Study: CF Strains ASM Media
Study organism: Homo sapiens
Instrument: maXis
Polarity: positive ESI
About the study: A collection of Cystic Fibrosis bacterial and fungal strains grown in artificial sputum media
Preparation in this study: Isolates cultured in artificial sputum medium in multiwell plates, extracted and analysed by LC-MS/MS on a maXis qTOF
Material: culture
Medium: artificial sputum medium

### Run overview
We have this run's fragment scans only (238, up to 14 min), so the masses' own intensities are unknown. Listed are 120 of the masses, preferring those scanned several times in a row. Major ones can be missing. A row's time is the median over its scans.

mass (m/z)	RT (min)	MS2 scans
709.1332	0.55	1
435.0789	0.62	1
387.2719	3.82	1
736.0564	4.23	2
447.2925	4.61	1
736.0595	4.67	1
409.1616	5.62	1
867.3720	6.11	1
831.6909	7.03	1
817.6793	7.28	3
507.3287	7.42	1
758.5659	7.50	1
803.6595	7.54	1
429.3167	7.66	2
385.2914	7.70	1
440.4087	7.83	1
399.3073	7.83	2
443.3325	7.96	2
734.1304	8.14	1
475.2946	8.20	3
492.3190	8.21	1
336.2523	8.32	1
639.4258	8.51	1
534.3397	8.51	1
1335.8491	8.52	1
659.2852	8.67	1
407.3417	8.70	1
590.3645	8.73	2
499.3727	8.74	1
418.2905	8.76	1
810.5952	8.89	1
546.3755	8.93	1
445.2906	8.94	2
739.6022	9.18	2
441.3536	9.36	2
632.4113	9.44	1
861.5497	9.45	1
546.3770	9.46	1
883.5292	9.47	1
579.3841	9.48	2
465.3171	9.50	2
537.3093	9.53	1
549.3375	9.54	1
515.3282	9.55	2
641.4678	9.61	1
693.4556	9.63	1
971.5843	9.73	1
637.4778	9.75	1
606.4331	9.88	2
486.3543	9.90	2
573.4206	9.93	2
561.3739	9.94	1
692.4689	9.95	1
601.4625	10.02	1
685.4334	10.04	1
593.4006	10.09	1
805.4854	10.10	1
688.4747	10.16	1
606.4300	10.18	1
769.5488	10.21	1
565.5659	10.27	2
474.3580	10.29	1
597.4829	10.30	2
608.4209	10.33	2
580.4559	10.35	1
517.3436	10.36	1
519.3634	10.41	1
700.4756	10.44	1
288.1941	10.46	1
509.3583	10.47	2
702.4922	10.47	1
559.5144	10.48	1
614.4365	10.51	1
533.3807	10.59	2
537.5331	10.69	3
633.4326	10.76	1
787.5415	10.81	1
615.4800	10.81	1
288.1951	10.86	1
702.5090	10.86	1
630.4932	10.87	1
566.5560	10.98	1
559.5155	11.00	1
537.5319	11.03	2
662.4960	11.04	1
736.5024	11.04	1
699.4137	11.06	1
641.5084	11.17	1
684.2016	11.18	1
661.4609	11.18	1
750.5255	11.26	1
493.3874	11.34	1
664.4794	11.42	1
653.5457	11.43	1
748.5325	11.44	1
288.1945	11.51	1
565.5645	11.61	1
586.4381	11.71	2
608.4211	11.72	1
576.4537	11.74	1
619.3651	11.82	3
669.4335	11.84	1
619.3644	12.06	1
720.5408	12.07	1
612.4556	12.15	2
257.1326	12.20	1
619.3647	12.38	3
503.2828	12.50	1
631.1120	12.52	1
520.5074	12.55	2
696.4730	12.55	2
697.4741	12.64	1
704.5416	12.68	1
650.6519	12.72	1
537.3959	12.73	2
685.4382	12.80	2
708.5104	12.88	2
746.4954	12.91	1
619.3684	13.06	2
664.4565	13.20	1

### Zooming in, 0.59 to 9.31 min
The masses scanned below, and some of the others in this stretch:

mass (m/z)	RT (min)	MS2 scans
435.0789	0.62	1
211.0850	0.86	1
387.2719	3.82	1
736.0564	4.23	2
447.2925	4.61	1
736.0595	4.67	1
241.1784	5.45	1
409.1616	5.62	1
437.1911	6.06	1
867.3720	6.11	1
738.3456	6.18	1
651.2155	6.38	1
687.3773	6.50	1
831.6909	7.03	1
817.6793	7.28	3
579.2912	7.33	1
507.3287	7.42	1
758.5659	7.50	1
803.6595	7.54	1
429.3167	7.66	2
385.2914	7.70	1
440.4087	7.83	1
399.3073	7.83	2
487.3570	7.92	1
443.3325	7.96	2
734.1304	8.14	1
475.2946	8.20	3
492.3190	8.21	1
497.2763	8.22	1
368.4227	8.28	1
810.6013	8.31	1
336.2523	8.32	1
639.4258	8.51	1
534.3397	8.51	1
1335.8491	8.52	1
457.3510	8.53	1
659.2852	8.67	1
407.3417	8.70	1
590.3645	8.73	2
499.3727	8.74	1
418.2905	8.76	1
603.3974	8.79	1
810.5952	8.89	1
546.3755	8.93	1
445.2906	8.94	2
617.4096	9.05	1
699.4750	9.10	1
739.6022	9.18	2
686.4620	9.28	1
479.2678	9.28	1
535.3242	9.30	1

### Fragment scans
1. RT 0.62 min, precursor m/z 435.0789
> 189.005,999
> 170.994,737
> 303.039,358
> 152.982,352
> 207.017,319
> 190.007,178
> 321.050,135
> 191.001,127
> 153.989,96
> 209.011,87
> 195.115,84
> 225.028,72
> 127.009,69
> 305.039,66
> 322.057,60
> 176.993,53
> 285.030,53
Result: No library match. Tentative formulas, best first: C18H19N4O5S2+ 0.17. Losses from the precursor: C5H8O4 to 303.039.

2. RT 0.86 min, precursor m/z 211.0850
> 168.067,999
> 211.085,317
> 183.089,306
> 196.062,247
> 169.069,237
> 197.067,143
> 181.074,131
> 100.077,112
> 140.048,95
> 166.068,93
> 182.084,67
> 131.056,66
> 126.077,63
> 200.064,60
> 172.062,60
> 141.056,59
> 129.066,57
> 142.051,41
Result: Ion formula probably C13H11N2O+. This scan alone may not settle the call.
Chance of each structure: 15% Pyocyanin, C[n+]1c2ccccc2nc2c([O-])cccc21 as [M+H]+; 8% 1-Methoxyphenazine, COc1cccc2nc3ccccc3nc12 as [M+H]+; 8% C[n+]1c2ccccc2nc2cc(O)ccc21 as [M]+; 69% not listed

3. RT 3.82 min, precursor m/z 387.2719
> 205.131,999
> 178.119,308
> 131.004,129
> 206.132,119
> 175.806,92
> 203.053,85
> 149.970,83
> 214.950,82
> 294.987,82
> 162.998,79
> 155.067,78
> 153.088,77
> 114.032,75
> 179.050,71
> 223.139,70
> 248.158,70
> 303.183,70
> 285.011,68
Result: The ion is C20H36N4NaO2+. This scan alone may not settle the call.
Assigned peaks: 205.131 C10H18N2NaO+; 203.053 C7H8N4NaO2+; 179.050 C13H7O+; 153.088 C7H14NaO2+; 114.032 C6H5NNa+

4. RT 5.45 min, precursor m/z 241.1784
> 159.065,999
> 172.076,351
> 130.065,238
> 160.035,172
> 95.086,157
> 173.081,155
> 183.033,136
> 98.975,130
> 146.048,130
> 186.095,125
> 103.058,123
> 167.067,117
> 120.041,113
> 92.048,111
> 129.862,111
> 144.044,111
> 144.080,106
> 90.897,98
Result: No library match. No formula scored well. Small ions: 95.086 C7H11+.

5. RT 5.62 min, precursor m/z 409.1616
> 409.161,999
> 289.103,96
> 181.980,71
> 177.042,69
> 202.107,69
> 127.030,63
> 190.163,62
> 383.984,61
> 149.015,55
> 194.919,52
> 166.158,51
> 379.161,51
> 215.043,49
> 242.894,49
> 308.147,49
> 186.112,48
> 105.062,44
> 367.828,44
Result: Ion formula probably C22H26NaO6+. This scan alone may not settle the call.

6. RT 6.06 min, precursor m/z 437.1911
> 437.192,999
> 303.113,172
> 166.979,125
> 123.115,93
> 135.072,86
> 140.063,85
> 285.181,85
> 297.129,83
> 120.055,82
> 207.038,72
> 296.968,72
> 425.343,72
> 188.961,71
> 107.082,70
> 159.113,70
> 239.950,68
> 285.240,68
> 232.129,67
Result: Ion formula probably C24H30NaO6+. This scan alone may not settle the call.

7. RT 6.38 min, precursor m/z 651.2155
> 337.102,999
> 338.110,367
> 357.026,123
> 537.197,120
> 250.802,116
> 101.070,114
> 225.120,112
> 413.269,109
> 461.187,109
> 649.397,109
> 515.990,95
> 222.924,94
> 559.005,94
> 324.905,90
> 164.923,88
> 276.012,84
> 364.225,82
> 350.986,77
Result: Ion formula probably C36H36NaO10+. This scan alone may not settle the call.
Assigned peaks: 357.026 C17H9O9+

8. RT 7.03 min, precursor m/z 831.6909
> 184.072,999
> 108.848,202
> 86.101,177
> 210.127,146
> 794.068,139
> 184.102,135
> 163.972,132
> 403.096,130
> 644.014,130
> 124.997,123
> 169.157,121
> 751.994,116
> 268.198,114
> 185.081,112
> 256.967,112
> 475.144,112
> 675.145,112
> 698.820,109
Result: Ion formula probably C47H96N2O7P+. This scan alone may not settle the call.

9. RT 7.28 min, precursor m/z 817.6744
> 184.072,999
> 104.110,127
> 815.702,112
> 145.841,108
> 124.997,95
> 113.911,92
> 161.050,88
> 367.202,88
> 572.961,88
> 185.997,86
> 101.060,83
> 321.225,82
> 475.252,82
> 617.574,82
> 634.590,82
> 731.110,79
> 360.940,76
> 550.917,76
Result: Ion formula probably C46H94N2O7P+. This scan alone may not settle the call.
Assigned peaks: 124.997 C4HN2O3+; 101.060 C5H9O2+

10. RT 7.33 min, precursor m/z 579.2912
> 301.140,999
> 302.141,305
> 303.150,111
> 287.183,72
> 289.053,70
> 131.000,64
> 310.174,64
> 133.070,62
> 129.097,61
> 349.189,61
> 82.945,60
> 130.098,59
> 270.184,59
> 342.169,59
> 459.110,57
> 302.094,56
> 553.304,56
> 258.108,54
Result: Ion formula probably C32H44NaO8+. This scan alone may not settle the call.
Assigned peaks: 301.140 C16H22NaO4+

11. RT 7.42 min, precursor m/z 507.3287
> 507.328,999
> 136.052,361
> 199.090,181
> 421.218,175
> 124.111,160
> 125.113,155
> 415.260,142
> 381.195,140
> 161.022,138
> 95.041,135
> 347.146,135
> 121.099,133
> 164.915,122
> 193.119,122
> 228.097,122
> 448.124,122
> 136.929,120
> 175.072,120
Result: Ion formula probably C27H48NaO7+. Another ion of the same compound would help confirm this. Much of the strong signal is not assigned to this ion.

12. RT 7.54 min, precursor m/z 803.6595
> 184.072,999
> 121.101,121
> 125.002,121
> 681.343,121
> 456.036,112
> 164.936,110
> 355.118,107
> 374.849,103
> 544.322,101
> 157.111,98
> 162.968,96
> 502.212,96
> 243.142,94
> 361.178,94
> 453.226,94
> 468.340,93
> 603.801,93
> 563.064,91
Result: Tentatively the lipid SM 40:1;O3 (C45H91N2O7P, [M+H]+). This scan alone may not settle the call.
Assigned peaks: 184.072 C5H15NO4P+; 121.101 C9H13+

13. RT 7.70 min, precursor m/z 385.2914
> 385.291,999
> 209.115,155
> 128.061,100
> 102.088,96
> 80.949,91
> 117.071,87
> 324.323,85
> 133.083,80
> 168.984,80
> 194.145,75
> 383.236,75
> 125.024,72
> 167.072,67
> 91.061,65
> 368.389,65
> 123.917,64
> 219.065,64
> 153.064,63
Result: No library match. No formula scored well. Small ions: 125.024 C6H5O3+, 117.071 C9H9+.

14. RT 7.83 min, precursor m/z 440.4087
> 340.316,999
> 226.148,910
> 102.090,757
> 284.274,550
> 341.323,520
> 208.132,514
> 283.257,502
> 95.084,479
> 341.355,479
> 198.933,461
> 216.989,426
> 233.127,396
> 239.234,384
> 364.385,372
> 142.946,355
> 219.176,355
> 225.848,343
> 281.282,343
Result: Ion formula probably C27H54NO3+. This scan alone may not settle the call. Much of the strong signal is not assigned to this ion.

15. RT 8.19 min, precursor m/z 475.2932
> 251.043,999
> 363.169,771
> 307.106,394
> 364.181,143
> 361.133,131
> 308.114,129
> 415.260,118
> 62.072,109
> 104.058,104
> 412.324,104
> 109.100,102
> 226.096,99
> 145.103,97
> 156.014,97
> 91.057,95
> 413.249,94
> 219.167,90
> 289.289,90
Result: Ion formula probably C28H44O4P+. This scan alone may not settle the call. Much of the strong signal is not assigned to this ion.

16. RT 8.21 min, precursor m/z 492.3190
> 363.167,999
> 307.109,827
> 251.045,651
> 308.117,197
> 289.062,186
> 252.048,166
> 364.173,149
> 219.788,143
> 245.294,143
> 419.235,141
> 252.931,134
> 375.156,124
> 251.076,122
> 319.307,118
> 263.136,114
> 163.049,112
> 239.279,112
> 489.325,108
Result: Ion formula probably C30H42N3O3+. This scan alone may not settle the call.

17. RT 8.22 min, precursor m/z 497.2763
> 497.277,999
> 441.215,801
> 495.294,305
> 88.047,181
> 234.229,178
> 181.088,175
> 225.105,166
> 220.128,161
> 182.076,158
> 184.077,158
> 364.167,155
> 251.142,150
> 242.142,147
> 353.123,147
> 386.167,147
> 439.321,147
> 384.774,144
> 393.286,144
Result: Ion formula probably C28H43NaO4P+. Another ion of the same compound would help confirm this.

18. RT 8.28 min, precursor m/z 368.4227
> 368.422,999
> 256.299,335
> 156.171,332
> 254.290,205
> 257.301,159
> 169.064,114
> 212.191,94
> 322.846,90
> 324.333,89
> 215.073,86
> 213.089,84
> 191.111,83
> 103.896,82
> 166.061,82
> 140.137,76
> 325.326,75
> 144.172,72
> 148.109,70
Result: Ion formula probably C25H54N+. This scan alone may not settle the call.

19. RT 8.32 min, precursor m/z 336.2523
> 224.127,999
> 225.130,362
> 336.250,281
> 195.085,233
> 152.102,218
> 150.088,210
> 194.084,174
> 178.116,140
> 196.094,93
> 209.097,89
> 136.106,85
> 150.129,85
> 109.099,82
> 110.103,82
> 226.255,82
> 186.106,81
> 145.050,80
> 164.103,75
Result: The ion is C20H34NO3+. Much of the strong signal is not assigned to this ion.

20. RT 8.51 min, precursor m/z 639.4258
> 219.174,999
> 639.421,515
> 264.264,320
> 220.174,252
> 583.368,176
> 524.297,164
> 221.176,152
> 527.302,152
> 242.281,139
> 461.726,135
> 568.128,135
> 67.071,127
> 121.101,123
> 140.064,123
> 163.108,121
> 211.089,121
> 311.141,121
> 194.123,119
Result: Ion formula probably C39H59O7+. Another ion of the same compound would help confirm this. Much of the strong signal is not assigned to this ion.

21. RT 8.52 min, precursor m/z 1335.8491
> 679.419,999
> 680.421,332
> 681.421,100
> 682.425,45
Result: Ion formula probably C78H120NaO16+. Another ion of the same compound would help confirm this. Much of the strong signal is not assigned to this ion.

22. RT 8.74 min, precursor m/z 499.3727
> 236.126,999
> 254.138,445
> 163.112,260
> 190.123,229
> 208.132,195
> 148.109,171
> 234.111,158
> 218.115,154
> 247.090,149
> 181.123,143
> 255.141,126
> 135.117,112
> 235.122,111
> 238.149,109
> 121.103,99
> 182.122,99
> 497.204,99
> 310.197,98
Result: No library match. No formula scored well. Small ions: 135.117 C10H15+.

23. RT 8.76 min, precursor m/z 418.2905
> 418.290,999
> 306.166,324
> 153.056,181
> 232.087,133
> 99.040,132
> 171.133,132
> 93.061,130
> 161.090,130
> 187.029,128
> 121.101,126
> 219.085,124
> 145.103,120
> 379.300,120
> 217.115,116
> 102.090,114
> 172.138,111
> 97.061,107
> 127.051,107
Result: Ion formula probably C23H41NNaO4+. Another ion of the same compound would help confirm this.

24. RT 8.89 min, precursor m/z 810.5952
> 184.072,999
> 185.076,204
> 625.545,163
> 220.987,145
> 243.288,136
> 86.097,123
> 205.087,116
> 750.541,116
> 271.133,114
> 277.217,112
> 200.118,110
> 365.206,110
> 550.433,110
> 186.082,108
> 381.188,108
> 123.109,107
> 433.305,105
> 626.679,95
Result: Ion formula probably C46H85NO8P+.
Assigned peaks: 750.541 C43H77NO7P+ (loss of C3H8O); 277.217 C18H29O2+; 271.133 C17H19O3+; 205.087 C12H13O3+; 184.072 C5H15NO4P+; 86.097 C5H12N+

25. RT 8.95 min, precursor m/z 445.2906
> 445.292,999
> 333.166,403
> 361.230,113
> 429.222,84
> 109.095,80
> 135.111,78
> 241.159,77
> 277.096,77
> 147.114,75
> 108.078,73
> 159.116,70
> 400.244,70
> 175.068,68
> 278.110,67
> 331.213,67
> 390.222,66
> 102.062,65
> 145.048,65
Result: Ion formula probably C25H42NaO5+. Another ion of the same compound would help confirm this.

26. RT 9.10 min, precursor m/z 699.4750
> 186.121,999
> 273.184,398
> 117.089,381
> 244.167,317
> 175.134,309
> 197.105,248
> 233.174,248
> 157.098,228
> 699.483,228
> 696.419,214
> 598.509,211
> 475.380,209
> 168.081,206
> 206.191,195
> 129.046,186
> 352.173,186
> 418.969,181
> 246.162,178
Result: Ion formula probably C37H68N2O8P+. This scan alone may not settle the call.
Assigned peaks: 273.184 C18H25O2+; 233.174 C12H25O4+; 206.191 C14H24N+; 197.105 C6H18N2O3P+; 175.134 C9H19O3+; 168.081 C12H10N+; 157.098 C7H13N2O2+

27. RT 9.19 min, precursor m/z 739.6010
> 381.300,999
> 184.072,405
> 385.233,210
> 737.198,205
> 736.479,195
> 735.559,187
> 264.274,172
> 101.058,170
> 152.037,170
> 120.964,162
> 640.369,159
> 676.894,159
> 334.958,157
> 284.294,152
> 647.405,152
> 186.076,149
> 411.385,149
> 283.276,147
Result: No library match. No formula scored well.

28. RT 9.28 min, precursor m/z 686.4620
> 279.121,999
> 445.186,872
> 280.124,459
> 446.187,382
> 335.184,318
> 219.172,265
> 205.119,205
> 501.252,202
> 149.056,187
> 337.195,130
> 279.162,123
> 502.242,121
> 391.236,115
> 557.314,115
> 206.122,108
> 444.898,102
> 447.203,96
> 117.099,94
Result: C40H64NO8+; most likely C40H60O8 as [M+NH4]+. No structure assigned. Class: Benzene and substituted derivatives. This scan alone may not settle the call.
Assigned peaks: 557.314 C32H45O8+; 502.242 C27H36NO8+; 501.252 C28H37O8+; 447.203 C24H31O8+; 445.186 C24H29O8+; 337.195 C26H25+; 335.184 C19H27O5+; 279.121 C15H19O5+

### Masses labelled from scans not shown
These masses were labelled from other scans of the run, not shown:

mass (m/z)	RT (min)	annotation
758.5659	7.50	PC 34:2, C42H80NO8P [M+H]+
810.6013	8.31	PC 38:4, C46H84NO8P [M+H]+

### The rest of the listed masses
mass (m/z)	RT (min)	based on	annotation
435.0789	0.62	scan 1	unknown
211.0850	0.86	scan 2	tentatively C13H11N2O+
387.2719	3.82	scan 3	probably C20H36N4NaO2+
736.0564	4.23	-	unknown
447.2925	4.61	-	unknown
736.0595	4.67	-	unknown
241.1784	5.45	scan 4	unknown
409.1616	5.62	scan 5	tentatively C22H26NaO6+
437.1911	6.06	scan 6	tentatively C24H30NaO6+
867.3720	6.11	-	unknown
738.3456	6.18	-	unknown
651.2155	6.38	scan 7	tentatively C36H36NaO10+
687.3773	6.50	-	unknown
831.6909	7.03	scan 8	tentatively C47H96N2O7P+
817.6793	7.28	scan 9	tentatively C46H94N2O7P+
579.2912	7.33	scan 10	tentatively C32H44NaO8+
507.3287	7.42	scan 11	tentatively C27H48NaO7+ (the spectrum may be mixed)
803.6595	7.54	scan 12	tentatively SM 40:1;O3, C45H91N2O7P [M+H]+
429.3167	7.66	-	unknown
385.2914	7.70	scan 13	unknown
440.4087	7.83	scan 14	tentatively C27H54NO3+ (the spectrum may be mixed)
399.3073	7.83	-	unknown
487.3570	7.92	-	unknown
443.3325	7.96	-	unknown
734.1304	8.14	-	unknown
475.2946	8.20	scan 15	tentatively C28H44O4P+ (the spectrum may be mixed)
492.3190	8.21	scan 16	tentatively C30H42N3O3+
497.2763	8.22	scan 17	tentatively C28H43NaO4P+
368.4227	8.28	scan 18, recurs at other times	tentatively C25H54N+ (perhaps background, or a peak's tail)
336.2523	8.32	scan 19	probably C20H34NO3+ (the spectrum may be mixed)
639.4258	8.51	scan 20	tentatively C39H59O7+ (the spectrum may be mixed)
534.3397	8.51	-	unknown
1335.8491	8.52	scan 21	tentatively C78H120NaO16+ (the spectrum may be mixed)
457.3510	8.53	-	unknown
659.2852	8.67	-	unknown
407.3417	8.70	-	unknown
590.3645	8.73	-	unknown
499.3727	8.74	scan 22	unknown
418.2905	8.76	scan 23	tentatively C23H41NNaO4+
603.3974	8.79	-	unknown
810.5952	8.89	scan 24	tentatively C46H85NO8P+
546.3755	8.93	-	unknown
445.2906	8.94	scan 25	tentatively C25H42NaO5+
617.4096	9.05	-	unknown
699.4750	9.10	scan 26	tentatively C37H68N2O8P+
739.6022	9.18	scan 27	unknown
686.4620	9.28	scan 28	probably C40H60O8 [M+NH4]+
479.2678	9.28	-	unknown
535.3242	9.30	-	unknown